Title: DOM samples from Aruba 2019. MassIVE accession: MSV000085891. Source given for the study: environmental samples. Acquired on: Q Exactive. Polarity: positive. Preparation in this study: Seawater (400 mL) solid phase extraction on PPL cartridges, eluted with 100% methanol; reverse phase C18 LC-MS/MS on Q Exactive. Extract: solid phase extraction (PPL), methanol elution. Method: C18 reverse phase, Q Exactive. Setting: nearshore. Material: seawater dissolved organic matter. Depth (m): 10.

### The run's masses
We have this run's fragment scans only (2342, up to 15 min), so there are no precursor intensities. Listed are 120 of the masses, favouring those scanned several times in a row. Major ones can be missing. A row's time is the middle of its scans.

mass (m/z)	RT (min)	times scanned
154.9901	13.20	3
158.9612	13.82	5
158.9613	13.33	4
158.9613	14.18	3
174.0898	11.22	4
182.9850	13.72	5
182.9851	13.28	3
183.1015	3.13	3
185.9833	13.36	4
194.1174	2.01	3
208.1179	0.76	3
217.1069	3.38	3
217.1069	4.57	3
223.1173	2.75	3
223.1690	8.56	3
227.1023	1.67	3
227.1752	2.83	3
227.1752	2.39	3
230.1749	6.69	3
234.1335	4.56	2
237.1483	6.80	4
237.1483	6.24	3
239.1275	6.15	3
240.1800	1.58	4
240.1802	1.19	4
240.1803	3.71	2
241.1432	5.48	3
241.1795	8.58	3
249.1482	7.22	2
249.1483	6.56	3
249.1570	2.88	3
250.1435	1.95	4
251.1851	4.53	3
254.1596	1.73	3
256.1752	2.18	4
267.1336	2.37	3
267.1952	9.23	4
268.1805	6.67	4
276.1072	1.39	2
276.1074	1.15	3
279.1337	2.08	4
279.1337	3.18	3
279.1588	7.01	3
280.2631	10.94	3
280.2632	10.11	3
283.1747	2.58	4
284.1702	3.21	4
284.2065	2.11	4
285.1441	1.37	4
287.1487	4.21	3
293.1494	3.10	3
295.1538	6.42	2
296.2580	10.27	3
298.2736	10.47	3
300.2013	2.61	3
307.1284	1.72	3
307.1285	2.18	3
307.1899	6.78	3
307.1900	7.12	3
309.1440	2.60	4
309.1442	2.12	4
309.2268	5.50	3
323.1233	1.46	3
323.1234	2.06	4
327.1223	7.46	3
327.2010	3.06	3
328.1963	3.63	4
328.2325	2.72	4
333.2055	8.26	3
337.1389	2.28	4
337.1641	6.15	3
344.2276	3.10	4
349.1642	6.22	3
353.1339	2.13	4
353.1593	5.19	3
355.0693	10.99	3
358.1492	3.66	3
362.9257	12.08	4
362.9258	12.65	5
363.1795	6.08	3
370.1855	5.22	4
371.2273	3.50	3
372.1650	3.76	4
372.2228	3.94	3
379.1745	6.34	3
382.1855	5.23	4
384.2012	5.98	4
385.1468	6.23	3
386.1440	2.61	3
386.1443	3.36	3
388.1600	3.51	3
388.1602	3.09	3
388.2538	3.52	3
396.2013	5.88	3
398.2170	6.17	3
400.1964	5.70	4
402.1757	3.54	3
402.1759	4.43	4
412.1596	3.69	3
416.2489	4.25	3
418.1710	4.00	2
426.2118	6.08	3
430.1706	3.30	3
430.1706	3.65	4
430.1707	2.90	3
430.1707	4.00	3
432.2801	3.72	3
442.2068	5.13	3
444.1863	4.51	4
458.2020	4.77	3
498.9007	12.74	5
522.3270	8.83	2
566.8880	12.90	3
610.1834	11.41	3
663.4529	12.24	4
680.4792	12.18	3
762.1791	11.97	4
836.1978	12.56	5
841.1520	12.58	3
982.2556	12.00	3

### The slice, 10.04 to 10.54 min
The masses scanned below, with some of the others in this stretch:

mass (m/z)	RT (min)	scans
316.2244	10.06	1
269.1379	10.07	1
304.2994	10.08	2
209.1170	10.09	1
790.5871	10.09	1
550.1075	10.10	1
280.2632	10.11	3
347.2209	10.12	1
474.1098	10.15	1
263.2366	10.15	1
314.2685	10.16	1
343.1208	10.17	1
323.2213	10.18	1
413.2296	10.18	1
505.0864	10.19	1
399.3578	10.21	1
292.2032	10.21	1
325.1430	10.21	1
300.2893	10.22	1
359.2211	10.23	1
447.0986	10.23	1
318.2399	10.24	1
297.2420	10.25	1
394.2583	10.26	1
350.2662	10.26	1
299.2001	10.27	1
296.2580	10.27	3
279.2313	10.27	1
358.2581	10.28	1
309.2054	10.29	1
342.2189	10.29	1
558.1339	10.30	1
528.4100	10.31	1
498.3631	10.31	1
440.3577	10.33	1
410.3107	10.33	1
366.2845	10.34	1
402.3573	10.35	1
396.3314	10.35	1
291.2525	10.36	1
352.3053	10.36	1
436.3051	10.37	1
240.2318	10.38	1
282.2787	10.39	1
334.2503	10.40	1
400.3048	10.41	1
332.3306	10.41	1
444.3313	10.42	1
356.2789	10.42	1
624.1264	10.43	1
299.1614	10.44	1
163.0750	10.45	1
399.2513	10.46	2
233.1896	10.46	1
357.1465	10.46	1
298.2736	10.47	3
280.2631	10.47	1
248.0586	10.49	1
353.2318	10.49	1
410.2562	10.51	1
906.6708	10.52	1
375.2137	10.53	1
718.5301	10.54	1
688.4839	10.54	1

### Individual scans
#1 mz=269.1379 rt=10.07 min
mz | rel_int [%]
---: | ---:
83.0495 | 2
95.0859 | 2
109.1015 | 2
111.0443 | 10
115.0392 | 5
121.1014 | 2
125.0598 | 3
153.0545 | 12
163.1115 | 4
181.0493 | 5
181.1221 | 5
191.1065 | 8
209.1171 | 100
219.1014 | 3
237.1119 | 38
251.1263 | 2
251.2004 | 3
Ion formula C14H21O5+; adduct and structure open. Estimated probability 1.00.
Peak assignments: 111.0443 C6H7O2+ (loss of C8H14O3); 115.0392 C5H7O3+ (loss of C9H14O2); 153.0545 C8H9O3+ (loss of C6H12O2); 181.0493 C9H9O4+ (loss of C5H12O); 181.1221 C11H17O2+ (loss of C3H4O3); 191.1065 C12H15O2+ (loss of C2H6O3); 209.1171 C12H17O3+ (loss of C2H4O2); 237.1119 C13H17O4+ (loss of CH4O)

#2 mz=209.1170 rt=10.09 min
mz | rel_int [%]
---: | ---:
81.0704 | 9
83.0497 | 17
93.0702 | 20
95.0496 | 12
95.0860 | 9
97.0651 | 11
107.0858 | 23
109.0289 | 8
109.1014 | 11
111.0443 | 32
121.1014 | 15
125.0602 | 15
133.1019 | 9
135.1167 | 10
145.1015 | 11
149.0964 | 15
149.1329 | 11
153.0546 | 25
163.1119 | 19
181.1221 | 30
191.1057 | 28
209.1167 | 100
Ion formula C12H17O3+; adduct and structure open. Estimated probability 1.00.
Peak assignments: 81.0704 C6H9+ (loss of C6H8O3); 83.0497 C5H7O+ (loss of C7H10O2); 93.0702 C7H9+ (loss of C5H8O3); 95.0496 C6H7O+ (loss of C6H10O2); 95.0860 C7H11+ (loss of C5H6O3); 97.0651 C6H9O+ (loss of C6H8O2); 107.0858 C8H11+ (loss of C4H6O3); 109.0289 C6H5O2+ (loss of C6H12O); 109.1014 C8H13+ (loss of C4H4O3); 111.0443 C6H7O2+ (loss of C6H10O); 121.1014 C9H13+ (loss of C3H4O3); 125.0602 C7H9O2+ (loss of C5H8O); 133.1019 C10H13+ (loss of C2H4O3); 135.1167 C10H15+ (loss of C2H2O3); 145.1015 C11H13+ (loss of CH2O2 + H2O); 149.0964 C10H13O+ (loss of C2H4O2); 153.0546 C8H9O3+ (loss of C4H8); 163.1119 C11H15O+ (loss of CH2O2); 181.1221 C11H17O2+ (loss of CO); 209.1167 precursor

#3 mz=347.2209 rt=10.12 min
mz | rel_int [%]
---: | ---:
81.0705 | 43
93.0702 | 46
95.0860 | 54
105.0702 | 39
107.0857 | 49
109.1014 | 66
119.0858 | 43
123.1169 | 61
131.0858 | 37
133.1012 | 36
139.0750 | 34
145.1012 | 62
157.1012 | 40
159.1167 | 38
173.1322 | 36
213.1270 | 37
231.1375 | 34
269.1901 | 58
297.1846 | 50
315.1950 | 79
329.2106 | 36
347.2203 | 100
Ion formula C21H31O4+; adduct and structure open. Estimated probability 1.00.
Peak assignments: 81.0705 C6H9+; 93.0702 C7H9+; 95.0860 C7H11+; 105.0702 C8H9+; 107.0857 C8H11+; 109.1014 C8H13+; 119.0858 C9H11+; 123.1169 C9H15+; 131.0858 C10H11+; 133.1012 C10H13+; 139.0750 C8H11O2+; 145.1012 C11H13+; 157.1012 C12H13+ (loss of C9H18O4); 159.1167 C12H15+ (loss of C9H16O4); 173.1322 C13H17+ (loss of C8H14O4); 213.1270 C15H17O+ (loss of C6H14O3); 231.1375 C15H19O2+ (loss of C6H12O2); 269.1901 C19H25O+ (loss of C2H6O3); 297.1846 C20H25O2+; 315.1950 C20H27O3+ (loss of CH4O); 329.2106 C21H29O3+ (loss of H2O); 347.2203 precursor

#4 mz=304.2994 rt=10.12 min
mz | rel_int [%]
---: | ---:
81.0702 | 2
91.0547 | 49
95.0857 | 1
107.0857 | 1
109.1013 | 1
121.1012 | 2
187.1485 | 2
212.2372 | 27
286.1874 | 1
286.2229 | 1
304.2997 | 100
Benzododecinium, CCCCCCCCCCCC[N+](C)(C)Cc1ccccc1 or a close isomer (C21H38N, [M]+). Estimated probability 0.95. Likely class: Benzene and substituted derivatives.
Peak assignments: 91.0547 C7H7+; 121.1012 C9H13+ (loss of C12H25N); 212.2372 C14H30N+ (loss of C7H8); 304.2997 precursor

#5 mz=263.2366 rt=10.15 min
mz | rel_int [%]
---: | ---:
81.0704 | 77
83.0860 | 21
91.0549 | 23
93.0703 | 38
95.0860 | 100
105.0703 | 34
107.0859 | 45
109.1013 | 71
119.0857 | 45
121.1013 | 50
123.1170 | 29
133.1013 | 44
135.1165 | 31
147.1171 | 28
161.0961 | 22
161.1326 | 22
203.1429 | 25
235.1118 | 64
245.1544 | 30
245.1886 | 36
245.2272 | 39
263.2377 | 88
Ion formula C18H31O+; adduct and structure open. Estimated probability 1.00.
Peak assignments: 81.0704 C6H9+ (loss of C12H22O); 83.0860 C6H11+ (loss of C12H20O); 91.0549 C7H7+ (loss of C11H24O); 93.0703 C7H9+ (loss of C11H22O); 95.0860 C7H11+ (loss of C11H20O); 105.0703 C8H9+ (loss of C10H22O); 107.0859 C8H11+ (loss of C10H20O); 109.1013 C8H13+ (loss of C10H18O); 119.0857 C9H11+ (loss of C9H20O); 121.1013 C9H13+ (loss of C9H18O); 123.1170 C9H15+ (loss of C9H16O); 133.1013 C10H13+ (loss of C8H18O); 135.1165 C10H15+ (loss of C8H16O); 147.1171 C11H15+ (loss of C7H16O); 161.1326 C12H17+ (loss of C6H14O); 245.2272 C18H29+ (loss of H2O); 263.2377 precursor

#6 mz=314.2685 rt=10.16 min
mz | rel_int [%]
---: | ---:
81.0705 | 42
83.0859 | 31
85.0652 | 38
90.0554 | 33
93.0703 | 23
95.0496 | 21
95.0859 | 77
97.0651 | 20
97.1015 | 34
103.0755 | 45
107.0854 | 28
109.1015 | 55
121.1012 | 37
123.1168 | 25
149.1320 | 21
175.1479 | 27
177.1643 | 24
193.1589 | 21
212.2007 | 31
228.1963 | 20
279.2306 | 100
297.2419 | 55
Ion formula C18H36NO3+; adduct and structure open. Estimated probability 1.00.
Peak assignments: 81.0705 C6H9+; 83.0859 C6H11+; 85.0652 C5H9O+; 93.0703 C7H9+; 95.0496 C6H7O+; 95.0859 C7H11+; 97.0651 C6H9O+; 97.1015 C7H13+; 103.0755 C5H11O2+; 107.0854 C8H11+; 109.1015 C8H13+; 121.1012 C9H13+; 123.1168 C9H15+ (loss of C9H21NO3); 149.1320 C11H17+; 212.2007 C13H26NO+ (loss of C5H10O2); 228.1963 C13H26NO2+ (loss of C5H10O); 297.2419 C18H33O3+ (loss of NH3)

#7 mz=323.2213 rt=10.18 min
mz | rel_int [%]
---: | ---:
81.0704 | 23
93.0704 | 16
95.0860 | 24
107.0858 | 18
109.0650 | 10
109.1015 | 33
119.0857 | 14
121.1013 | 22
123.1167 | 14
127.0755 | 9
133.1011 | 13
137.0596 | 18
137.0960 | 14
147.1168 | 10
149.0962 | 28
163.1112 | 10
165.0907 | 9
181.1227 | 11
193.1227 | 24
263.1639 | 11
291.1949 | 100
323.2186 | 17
A weak lead: FA 18:4;O2 methyl ester, C19H30O4, [M+H]+. Estimated probability 0.53.
Peak assignments: 81.0704 C6H9+; 93.0704 C7H9+; 95.0860 C7H11+; 107.0858 C8H11+; 109.0650 C7H9O+; 109.1015 C8H13+; 119.0857 C9H11+; 121.1013 C9H13+; 123.1167 C9H15+; 127.0755 C7H11O2+ (loss of C12H20O2); 133.1011 C10H13+ (loss of C9H18O4); 137.0596 C8H9O2+ (loss of C11H22O2); 137.0960 C9H13O+ (loss of C10H18O3); 147.1168 C11H15+ (loss of C8H16O4); 149.0962 C10H13O+ (loss of C9H18O3); 163.1112 C11H15O+ (loss of C8H16O3); 165.0907 C10H13O2+ (loss of C9H18O2); 181.1227 C11H17O2+ (loss of C8H14O2); 193.1227 C12H17O2+ (loss of C7H14O2); 263.1639 C16H23O3+ (loss of C3H8O); 291.1949 C18H27O3+ (loss of CH4O); 323.2186 precursor

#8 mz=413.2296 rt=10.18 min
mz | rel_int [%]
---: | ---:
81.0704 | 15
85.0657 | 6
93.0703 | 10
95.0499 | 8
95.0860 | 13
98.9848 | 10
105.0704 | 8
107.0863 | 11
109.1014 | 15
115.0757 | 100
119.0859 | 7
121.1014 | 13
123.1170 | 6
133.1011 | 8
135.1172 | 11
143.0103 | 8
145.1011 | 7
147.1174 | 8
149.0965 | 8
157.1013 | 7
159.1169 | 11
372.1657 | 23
C18H38O8P+; most likely C18H37O8P as [M+H]+. No structure assigned. This ion alone may not settle the call. Estimated probability 0.73.
Peak assignments: 81.0704 C6H9+; 85.0657 C5H9O+; 93.0703 C7H9+; 95.0499 C6H7O+; 95.0860 C7H11+; 98.9848 H4O4P+; 105.0704 C8H9+; 107.0863 C8H11+; 109.1014 C8H13+; 115.0757 C6H11O2+; 119.0859 C9H11+; 121.1014 C9H13+; 123.1170 C9H15+; 133.1011 C10H13+; 135.1172 C10H15+; 143.0103 C2H8O5P+; 145.1011 C11H13+; 147.1174 C11H15+; 149.0965 C10H13O+; 157.1013 C12H13+; 159.1169 C12H15+

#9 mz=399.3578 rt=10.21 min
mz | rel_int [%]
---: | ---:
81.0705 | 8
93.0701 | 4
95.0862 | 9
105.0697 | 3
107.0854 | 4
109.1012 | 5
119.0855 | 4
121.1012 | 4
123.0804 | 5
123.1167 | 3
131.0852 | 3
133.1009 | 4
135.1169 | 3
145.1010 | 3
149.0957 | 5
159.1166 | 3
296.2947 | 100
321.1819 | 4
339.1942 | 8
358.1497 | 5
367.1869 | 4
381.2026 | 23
Tentative formulas, best first: C23H47N2O3+ 0.54. Top candidate: [M+H]+ of C23H46N2O3. Under C23H47N2O3+: peaks explained: 296.2947 C19H38NO+, 149.0957 C10H13O+, 133.1009 C10H13+, 123.0804 C8H11O+, 121.1012 C9H13+, 109.1012 C8H13+, 107.0854 C8H11+, 95.0862 C7H11+, 81.0705 C6H9+. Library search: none. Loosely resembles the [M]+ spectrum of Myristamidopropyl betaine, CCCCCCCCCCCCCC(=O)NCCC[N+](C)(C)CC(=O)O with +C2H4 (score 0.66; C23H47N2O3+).

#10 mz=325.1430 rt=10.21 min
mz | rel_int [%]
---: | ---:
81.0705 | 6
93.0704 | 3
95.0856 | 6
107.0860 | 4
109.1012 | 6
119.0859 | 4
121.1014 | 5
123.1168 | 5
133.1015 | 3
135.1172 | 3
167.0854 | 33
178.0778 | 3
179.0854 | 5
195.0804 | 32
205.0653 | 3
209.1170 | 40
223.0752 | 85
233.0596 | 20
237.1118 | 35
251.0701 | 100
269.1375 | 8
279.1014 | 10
C20H21O4+; most likely C20H20O4 as [M+H]+. No structure assigned. Estimated probability 0.81.
Peak assignments: 81.0705 C6H9+; 95.0856 C7H11+; 109.1012 C8H13+; 121.1014 C9H13+; 123.1168 C9H15+; 167.0854 C13H11+ (loss of C7H10O4); 179.0854 C14H11+ (loss of C6H10O4); 195.0804 C14H11O+ (loss of C6H10O3); 209.1170 C12H17O3+ (loss of C8H4O); 223.0752 C15H11O2+ (loss of C5H10O2); 237.1118 C13H17O4+ (loss of C7H4); 251.0701 C16H11O3+ (loss of C4H10O); 279.1014 C18H15O3+ (loss of C2H6O)

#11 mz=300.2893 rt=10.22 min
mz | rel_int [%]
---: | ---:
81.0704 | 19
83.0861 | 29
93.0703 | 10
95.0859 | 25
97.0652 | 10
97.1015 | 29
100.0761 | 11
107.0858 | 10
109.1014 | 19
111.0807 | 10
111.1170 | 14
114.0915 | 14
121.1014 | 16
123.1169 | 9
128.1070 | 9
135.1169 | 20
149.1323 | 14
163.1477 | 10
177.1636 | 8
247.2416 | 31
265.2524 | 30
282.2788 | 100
Ion formula C18H38NO2+; adduct and structure open. Estimated probability 1.00.
Peak assignments: 81.0704 C6H9+; 83.0861 C6H11+; 93.0703 C7H9+; 95.0859 C7H11+; 97.0652 C6H9O+; 97.1015 C7H13+; 100.0761 C5H10NO+; 107.0858 C8H11+; 109.1014 C8H13+; 111.0807 C7H11O+; 111.1170 C8H15+ (loss of C10H23NO2); 114.0915 C6H12NO+ (loss of C12H26O); 121.1014 C9H13+; 123.1169 C9H15+; 128.1070 C7H14NO+ (loss of C11H24O); 135.1169 C10H15+; 149.1323 C11H17+; 163.1477 C12H19+; 247.2416 C18H31+ (loss of 2 H2O + NH3); 265.2524 C18H33O+ (loss of H2O + NH3); 282.2788 C18H36NO+ (loss of H2O)

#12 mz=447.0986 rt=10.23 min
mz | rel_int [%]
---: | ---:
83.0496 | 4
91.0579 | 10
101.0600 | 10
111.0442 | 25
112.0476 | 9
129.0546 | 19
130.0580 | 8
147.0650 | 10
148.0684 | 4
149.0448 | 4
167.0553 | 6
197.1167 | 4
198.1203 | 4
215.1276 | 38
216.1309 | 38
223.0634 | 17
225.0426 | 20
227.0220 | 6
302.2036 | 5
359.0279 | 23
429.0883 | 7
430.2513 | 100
Reads as siloxane background ion. A better scan would help confirm this. Estimated probability 0.93.

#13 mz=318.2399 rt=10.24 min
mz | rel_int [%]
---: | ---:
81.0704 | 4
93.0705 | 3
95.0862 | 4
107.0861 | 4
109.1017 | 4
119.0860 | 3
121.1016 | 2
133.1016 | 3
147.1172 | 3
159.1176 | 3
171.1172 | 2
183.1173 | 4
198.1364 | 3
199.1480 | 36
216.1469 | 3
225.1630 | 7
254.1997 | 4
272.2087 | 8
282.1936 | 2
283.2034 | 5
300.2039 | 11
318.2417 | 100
Ion formula C18H33NNaO2+; adduct and structure open. This ion alone may not settle the call. Estimated probability 0.95.
Peak assignments: 81.0704 C6H9+; 93.0705 C7H9+; 95.0862 C7H11+; 107.0861 C8H11+; 109.1017 C8H13+; 119.0860 C9H11+; 121.1016 C9H13+ (loss of C9H20NNaO2); 133.1016 C10H13+; 147.1172 C11H15+; 159.1176 C12H15+; 171.1172 C13H15+; 199.1480 C15H19+; 318.2417 precursor

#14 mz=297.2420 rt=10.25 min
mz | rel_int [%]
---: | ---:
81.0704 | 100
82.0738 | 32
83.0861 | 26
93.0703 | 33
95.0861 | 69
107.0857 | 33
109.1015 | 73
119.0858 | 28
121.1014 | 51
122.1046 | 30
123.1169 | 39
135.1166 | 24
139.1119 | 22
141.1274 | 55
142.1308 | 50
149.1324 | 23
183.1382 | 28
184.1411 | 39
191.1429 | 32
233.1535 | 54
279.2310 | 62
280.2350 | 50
Ion formula C18H33O3+; adduct and structure open. A better scan would help confirm this. Estimated probability 0.96.
Peak assignments: 81.0704 C6H9+; 83.0861 C6H11+; 93.0703 C7H9+; 95.0861 C7H11+; 107.0857 C8H11+ (loss of C10H22O3); 109.1015 C8H13+ (loss of C10H20O3); 119.0858 C9H11+; 121.1014 C9H13+ (loss of C9H20O3); 123.1169 C9H15+ (loss of C9H18O3); 135.1166 C10H15+ (loss of C8H18O3); 139.1119 C9H15O+ (loss of C9H18O2); 141.1274 C9H17O+ (loss of C9H16O2); 149.1324 C11H17+ (loss of C7H16O3); 183.1382 C11H19O2+ (loss of C7H14O)

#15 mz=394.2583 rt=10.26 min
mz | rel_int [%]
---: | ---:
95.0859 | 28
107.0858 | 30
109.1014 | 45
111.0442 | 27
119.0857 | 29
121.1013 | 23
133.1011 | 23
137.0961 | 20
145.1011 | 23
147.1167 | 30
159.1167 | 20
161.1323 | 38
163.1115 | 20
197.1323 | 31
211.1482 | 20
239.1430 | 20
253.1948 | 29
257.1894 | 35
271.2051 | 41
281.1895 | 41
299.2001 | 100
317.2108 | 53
Ion formula C22H36NO5+; adduct and structure open. Estimated probability 1.00.
Peak assignments: 95.0859 C7H11+; 107.0858 C8H11+; 109.1014 C8H13+; 111.0442 C6H7O2+; 119.0857 C9H11+; 121.1013 C9H13+; 133.1011 C10H13+; 137.0961 C9H13O+; 145.1011 C11H13+; 147.1167 C11H15+; 159.1167 C12H15+; 161.1323 C12H17+; 163.1115 C11H15O+; 197.1323 C15H17+; 211.1482 C16H19+; 253.1948 C19H25+; 257.1894 C18H25O+ (loss of C4H11NO4); 271.2051 C19H27O+ (loss of C3H9NO4); 281.1895 C20H25O+; 299.2001 C20H27O2+; 317.2108 C20H29O3+ (loss of C2H7NO2)

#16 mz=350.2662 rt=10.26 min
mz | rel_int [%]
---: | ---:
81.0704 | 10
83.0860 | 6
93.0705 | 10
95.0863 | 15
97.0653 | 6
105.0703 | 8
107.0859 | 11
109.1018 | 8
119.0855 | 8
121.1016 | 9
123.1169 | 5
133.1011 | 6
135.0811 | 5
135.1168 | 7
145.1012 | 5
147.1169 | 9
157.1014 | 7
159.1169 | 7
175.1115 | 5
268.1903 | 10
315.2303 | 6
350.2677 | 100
Ion formula C19H37NNaO3+; adduct and structure open. This ion alone may not settle the call. Estimated probability 0.96.
Peak assignments: 81.0704 C6H9+; 83.0860 C6H11+; 93.0705 C7H9+; 95.0863 C7H11+; 97.0653 C6H9O+; 105.0703 C8H9+; 107.0859 C8H11+; 109.1018 C8H13+; 119.0855 C9H11+; 121.1016 C9H13+; 123.1169 C9H15+; 133.1011 C10H13+; 135.0811 C9H11O+; 135.1168 C10H15+; 145.1012 C11H13+; 147.1169 C11H15+; 157.1014 C12H13+; 159.1169 C12H15+; 175.1115 C12H15O+; 350.2677 precursor

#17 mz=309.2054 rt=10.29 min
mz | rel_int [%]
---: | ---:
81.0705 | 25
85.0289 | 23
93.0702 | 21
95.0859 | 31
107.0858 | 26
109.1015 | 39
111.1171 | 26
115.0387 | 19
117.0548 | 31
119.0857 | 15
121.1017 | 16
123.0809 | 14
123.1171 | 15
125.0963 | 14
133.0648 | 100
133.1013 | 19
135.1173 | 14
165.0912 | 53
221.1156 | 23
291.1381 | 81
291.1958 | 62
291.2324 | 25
Best ion formula, uncertain: C18H29O4+. The call may need more than this one scan. Estimated probability 0.70.
Peak assignments: 81.0705 C6H9+; 85.0289 C4H5O2+; 93.0702 C7H9+; 95.0859 C7H11+; 107.0858 C8H11+; 109.1015 C8H13+; 111.1171 C8H15+ (loss of C10H14O4); 115.0387 C5H7O3+ (loss of C13H22O); 117.0548 C5H9O3+ (loss of C13H20O); 119.0857 C9H11+ (loss of C9H18O4); 121.1017 C9H13+ (loss of C9H16O4); 123.0809 C8H11O+ (loss of C10H18O3); 123.1171 C9H15+ (loss of C9H14O4); 125.0963 C8H13O+ (loss of C10H16O3); 133.0648 C9H9O+ (loss of C9H20O3); 133.1013 C10H13+ (loss of C8H16O4); 135.1173 C10H15+ (loss of C8H14O4); 165.0912 C10H13O2+ (loss of C8H16O2); 291.1958 C18H27O3+ (loss of H2O)

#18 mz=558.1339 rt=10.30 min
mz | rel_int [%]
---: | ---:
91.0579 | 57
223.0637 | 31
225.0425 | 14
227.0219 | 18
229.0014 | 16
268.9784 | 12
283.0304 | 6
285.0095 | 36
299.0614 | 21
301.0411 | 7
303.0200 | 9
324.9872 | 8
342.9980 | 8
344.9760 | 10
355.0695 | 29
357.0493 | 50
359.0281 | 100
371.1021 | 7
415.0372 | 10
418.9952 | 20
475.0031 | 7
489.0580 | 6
Reads as siloxane background ion. Estimated probability 0.95.

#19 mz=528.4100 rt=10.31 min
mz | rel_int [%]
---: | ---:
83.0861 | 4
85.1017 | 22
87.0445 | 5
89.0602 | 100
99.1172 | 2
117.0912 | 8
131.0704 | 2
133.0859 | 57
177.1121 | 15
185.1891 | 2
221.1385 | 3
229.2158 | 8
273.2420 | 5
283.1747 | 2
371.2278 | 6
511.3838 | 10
Tentatively CCCCCCCCCCOCCOCCOCCOCCOCCOCCOCCOCCO or a related isomer (C26H54O9, [M+NH4]+). Estimated probability 0.70. Likely class: Organooxygen compounds.
Peak assignments: 85.1017 C6H13+; 87.0445 C4H7O2+; 89.0602 C4H9O2+; 117.0912 C6H13O2+; 133.0859 C6H13O3+; 177.1121 C8H17O4+; 229.2158 C14H29O2+; 273.2420 C16H33O3+; 371.2278 C16H35O9+ (loss of C10H23N); 511.3838 C26H55O9+ (loss of NH3)

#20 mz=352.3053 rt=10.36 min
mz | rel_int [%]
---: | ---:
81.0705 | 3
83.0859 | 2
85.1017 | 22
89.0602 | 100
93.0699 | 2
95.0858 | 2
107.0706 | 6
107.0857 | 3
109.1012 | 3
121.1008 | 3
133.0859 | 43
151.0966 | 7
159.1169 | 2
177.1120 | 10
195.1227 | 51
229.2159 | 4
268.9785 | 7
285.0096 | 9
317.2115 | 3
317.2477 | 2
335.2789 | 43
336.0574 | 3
Losses from the precursor: NH3 to 335.2789. By mass alone: 151.0966 C6H15O4+, 133.0859 C6H13O3+, 107.0706 C4H11O3+, 89.0602 C4H9O2+, 85.1017 C6H13+. Commonly read as 133.0859 (polyethylene glycol unit), 89.0602 (polyethylene glycol unit), though other structures fit. No confident formula. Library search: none.

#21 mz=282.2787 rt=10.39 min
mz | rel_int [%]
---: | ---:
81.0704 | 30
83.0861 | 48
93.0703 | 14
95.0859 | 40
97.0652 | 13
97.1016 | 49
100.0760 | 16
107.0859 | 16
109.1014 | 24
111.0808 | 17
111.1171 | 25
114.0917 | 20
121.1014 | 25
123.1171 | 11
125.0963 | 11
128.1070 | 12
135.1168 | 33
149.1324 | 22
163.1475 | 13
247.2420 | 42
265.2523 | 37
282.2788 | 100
A weak lead: FA 18:1 amide, C18H35NO, [M+H]+. Estimated probability 0.64.
Peak assignments: 81.0704 C6H9+; 83.0861 C6H11+ (loss of C12H25NO); 93.0703 C7H9+; 95.0859 C7H11+ (loss of C11H25NO); 97.0652 C6H9O+ (loss of C12H27N); 97.1016 C7H13+ (loss of C11H23NO); 100.0760 C5H10NO+ (loss of C13H26); 107.0859 C8H11+; 109.1014 C8H13+ (loss of C10H23NO); 111.0808 C7H11O+ (loss of C11H25N); 111.1171 C8H15+ (loss of C10H21NO); 114.0917 C6H12NO+ (loss of C12H24); 121.1014 C9H13+; 123.1171 C9H15+ (loss of C9H21NO); 125.0963 C8H13O+ (loss of C10H23N); 128.1070 C7H14NO+ (loss of C11H22); 135.1168 C10H15+; 149.1324 C11H17+; 247.2420 C18H31+ (loss of H2O + NH3); 265.2523 C18H33O+ (loss of NH3); 282.2788 precursor

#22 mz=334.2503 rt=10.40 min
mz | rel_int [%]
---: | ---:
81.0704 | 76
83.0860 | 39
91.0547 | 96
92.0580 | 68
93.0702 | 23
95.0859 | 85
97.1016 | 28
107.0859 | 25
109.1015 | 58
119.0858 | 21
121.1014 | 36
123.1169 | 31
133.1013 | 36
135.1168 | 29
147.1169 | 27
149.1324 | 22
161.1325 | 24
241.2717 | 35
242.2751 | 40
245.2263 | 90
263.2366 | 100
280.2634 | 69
By mass alone: 161.1325 C12H17+, 149.1324 C11H17+, 147.1169 C11H15+, 135.1168 C10H15+, 133.1013 C10H13+, 123.1169 C9H15+, 121.1014 C9H13+, 119.0858 C9H11+, 109.1015 C8H13+, 107.0859 C8H11+, 97.1016 C7H13+, 95.0859 C7H11+, 93.0702 C7H9+, 91.0547 C7H7+, 83.0860 C6H11+, 81.0704 C6H9+. Commonly read as 91.0547 (benzyl or tropylium), though other structures fit. Tentative formulas, best first: C17H37NO3P+ 0.18. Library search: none.

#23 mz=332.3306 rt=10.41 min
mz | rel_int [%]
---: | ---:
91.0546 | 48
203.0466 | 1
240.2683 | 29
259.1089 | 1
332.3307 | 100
Tentatively Benzyl-dimethyl-tetradecylammonium, CCCCCCCCCCCCCC[N+](C)(C)Cc1ccccc1 or a related isomer (C23H42N, [M]+). Estimated probability 0.60.
Peak assignments: 91.0546 C7H7+; 240.2683 C16H34N+ (loss of C7H8); 332.3307 precursor

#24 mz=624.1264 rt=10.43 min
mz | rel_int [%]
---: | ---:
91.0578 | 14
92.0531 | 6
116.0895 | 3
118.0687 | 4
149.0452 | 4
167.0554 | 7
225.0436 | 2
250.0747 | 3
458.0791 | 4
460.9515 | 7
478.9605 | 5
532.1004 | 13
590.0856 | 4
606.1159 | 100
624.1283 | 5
Losses from the precursor: H2O to 606.1159. No confident formula. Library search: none.

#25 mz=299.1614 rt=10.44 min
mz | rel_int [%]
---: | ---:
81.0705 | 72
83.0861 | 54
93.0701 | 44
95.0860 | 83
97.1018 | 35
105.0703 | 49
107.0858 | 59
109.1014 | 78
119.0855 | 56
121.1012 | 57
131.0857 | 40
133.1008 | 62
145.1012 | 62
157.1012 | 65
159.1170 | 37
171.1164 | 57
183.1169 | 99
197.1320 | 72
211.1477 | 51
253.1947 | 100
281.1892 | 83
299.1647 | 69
Best ion formula, uncertain: C19H23O3+. Estimated probability 0.64.
Peak assignments: 81.0705 C6H9+; 83.0861 C6H11+; 93.0701 C7H9+; 95.0860 C7H11+; 97.1018 C7H13+; 105.0703 C8H9+ (loss of C11H14O3); 107.0858 C8H11+ (loss of C11H12O3); 109.1014 C8H13+ (loss of C11H10O3); 119.0855 C9H11+ (loss of C10H12O3); 121.1012 C9H13+ (loss of C10H10O3); 131.0857 C10H11+ (loss of C9H12O3); 133.1008 C10H13+ (loss of C9H10O3); 145.1012 C11H13+ (loss of C8H10O3); 157.1012 C12H13+ (loss of C7H10O3); 159.1170 C12H15+ (loss of C7H8O3); 171.1164 C13H15+ (loss of C6H8O3); 183.1169 C14H15+ (loss of C5H8O3); 197.1320 C15H17+ (loss of C4H6O3); 211.1477 C16H19+ (loss of C3H4O3); 299.1647 precursor

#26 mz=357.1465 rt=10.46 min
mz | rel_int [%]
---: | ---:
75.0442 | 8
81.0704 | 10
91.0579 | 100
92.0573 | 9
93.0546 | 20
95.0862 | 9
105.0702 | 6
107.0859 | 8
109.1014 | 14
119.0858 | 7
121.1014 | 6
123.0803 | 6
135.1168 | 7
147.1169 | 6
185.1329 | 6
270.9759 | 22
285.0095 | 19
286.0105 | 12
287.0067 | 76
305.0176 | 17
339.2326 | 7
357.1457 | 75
By mass alone: 147.1169 C11H15+, 135.1168 C10H15+, 123.0803 C8H11O+, 121.1014 C9H13+, 119.0858 C9H11+, 109.1014 C8H13+, 107.0859 C8H11+, 105.0702 C8H9+, 93.0546 C3H9O3+, 81.0704 C6H9+, 75.0442 C3H7O2+. No confident formula. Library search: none.

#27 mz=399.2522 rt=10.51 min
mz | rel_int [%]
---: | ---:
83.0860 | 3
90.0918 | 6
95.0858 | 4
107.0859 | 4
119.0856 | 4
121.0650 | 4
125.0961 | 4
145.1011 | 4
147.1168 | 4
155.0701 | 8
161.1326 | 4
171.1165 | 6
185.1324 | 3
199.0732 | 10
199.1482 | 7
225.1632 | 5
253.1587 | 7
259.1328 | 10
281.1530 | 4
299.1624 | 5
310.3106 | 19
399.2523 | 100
By mass alone: 171.1165 C13H15+, 161.1326 C12H17+, 155.0701 C8H11O3+, 147.1168 C11H15+, 145.1011 C11H13+, 125.0961 C8H13O+, 121.0650 C8H9O+, 119.0856 C9H11+, 107.0859 C8H11+, 95.0858 C7H11+, 90.0918 C4H12NO+, 83.0860 C6H11+. No confident formula. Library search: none.

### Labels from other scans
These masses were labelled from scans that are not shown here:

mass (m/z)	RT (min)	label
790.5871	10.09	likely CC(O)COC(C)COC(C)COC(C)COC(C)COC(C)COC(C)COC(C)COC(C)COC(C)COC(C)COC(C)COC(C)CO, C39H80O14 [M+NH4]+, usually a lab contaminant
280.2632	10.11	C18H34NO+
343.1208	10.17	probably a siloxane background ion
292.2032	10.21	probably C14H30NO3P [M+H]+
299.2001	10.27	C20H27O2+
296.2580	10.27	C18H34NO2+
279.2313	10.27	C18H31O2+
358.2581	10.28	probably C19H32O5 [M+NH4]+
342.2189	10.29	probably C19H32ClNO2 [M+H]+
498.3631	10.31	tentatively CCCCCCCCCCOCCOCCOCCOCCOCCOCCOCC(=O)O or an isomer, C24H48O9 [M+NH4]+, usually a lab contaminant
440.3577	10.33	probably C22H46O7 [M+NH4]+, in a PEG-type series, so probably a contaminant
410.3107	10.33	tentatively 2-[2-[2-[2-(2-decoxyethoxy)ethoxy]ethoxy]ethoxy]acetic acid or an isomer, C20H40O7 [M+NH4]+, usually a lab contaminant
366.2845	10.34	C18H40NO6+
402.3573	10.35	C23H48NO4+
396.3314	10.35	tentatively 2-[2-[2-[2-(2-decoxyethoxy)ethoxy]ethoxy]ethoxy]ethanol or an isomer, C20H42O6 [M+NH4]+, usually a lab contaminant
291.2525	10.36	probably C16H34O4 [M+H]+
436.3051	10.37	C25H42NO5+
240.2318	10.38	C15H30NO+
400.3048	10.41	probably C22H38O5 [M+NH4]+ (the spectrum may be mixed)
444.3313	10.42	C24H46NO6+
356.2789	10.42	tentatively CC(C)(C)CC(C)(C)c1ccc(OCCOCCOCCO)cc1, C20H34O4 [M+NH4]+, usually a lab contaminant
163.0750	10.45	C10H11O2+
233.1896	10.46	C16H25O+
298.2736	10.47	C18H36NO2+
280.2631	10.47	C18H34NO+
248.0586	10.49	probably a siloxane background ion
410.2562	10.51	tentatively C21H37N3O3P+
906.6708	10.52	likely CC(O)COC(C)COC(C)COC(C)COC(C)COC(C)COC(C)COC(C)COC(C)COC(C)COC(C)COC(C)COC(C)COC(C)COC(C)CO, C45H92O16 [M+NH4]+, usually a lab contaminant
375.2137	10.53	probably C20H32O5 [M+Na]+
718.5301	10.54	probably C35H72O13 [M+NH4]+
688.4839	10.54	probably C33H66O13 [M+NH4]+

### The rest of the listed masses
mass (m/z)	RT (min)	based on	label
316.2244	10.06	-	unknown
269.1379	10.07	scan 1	C14H21O5+
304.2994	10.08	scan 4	Benzododecinium or an isomer, C21H38N [M]+, usually a lab contaminant
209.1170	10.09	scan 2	C12H17O3+
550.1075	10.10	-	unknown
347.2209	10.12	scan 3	C21H31O4+
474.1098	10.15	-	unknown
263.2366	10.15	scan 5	C18H31O+
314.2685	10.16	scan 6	C18H36NO3+
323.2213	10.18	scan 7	tentatively FA 18:4;O2 methyl ester, C19H30O4 [M+H]+
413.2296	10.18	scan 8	probably C18H37O8P [M+H]+
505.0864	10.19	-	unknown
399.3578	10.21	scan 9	unknown
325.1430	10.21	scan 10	probably C20H20O4 [M+H]+
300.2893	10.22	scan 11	C18H38NO2+
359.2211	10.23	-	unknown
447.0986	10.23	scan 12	probably a siloxane background ion
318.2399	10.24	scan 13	probably C18H33NNaO2+
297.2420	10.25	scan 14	probably C18H33O3+
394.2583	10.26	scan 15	C22H36NO5+
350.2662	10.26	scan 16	probably C19H37NNaO3+
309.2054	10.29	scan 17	tentatively C18H29O4+
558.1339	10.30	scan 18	probably a siloxane background ion
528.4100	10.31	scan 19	tentatively CCCCCCCCCCOCCOCCOCCOCCOCCOCCOCCOCCO or an isomer, C26H54O9 [M+NH4]+, usually a lab contaminant
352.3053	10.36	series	likely a PEG-type polymer or detergent, in a series 44.026 Da apart in neutral mass
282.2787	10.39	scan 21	tentatively FA 18:1 amide, C18H35NO [M+H]+, usually a lab contaminant
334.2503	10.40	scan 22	unknown
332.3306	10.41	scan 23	tentatively Benzyl-dimethyl-tetradecylammonium or an isomer, C23H42N [M]+, usually a lab contaminant
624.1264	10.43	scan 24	unknown
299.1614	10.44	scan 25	tentatively C19H23O3+
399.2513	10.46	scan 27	unknown
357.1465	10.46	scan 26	unknown
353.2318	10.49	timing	probably [M+H]+ of the molecule that gives 375.2137 (C20H32O5)

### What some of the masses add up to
- At 10.53 min, 2 masses probably come from one molecule, C20H32O5: 375.2137 [M+Na]+ and 353.2318 [M+H]+.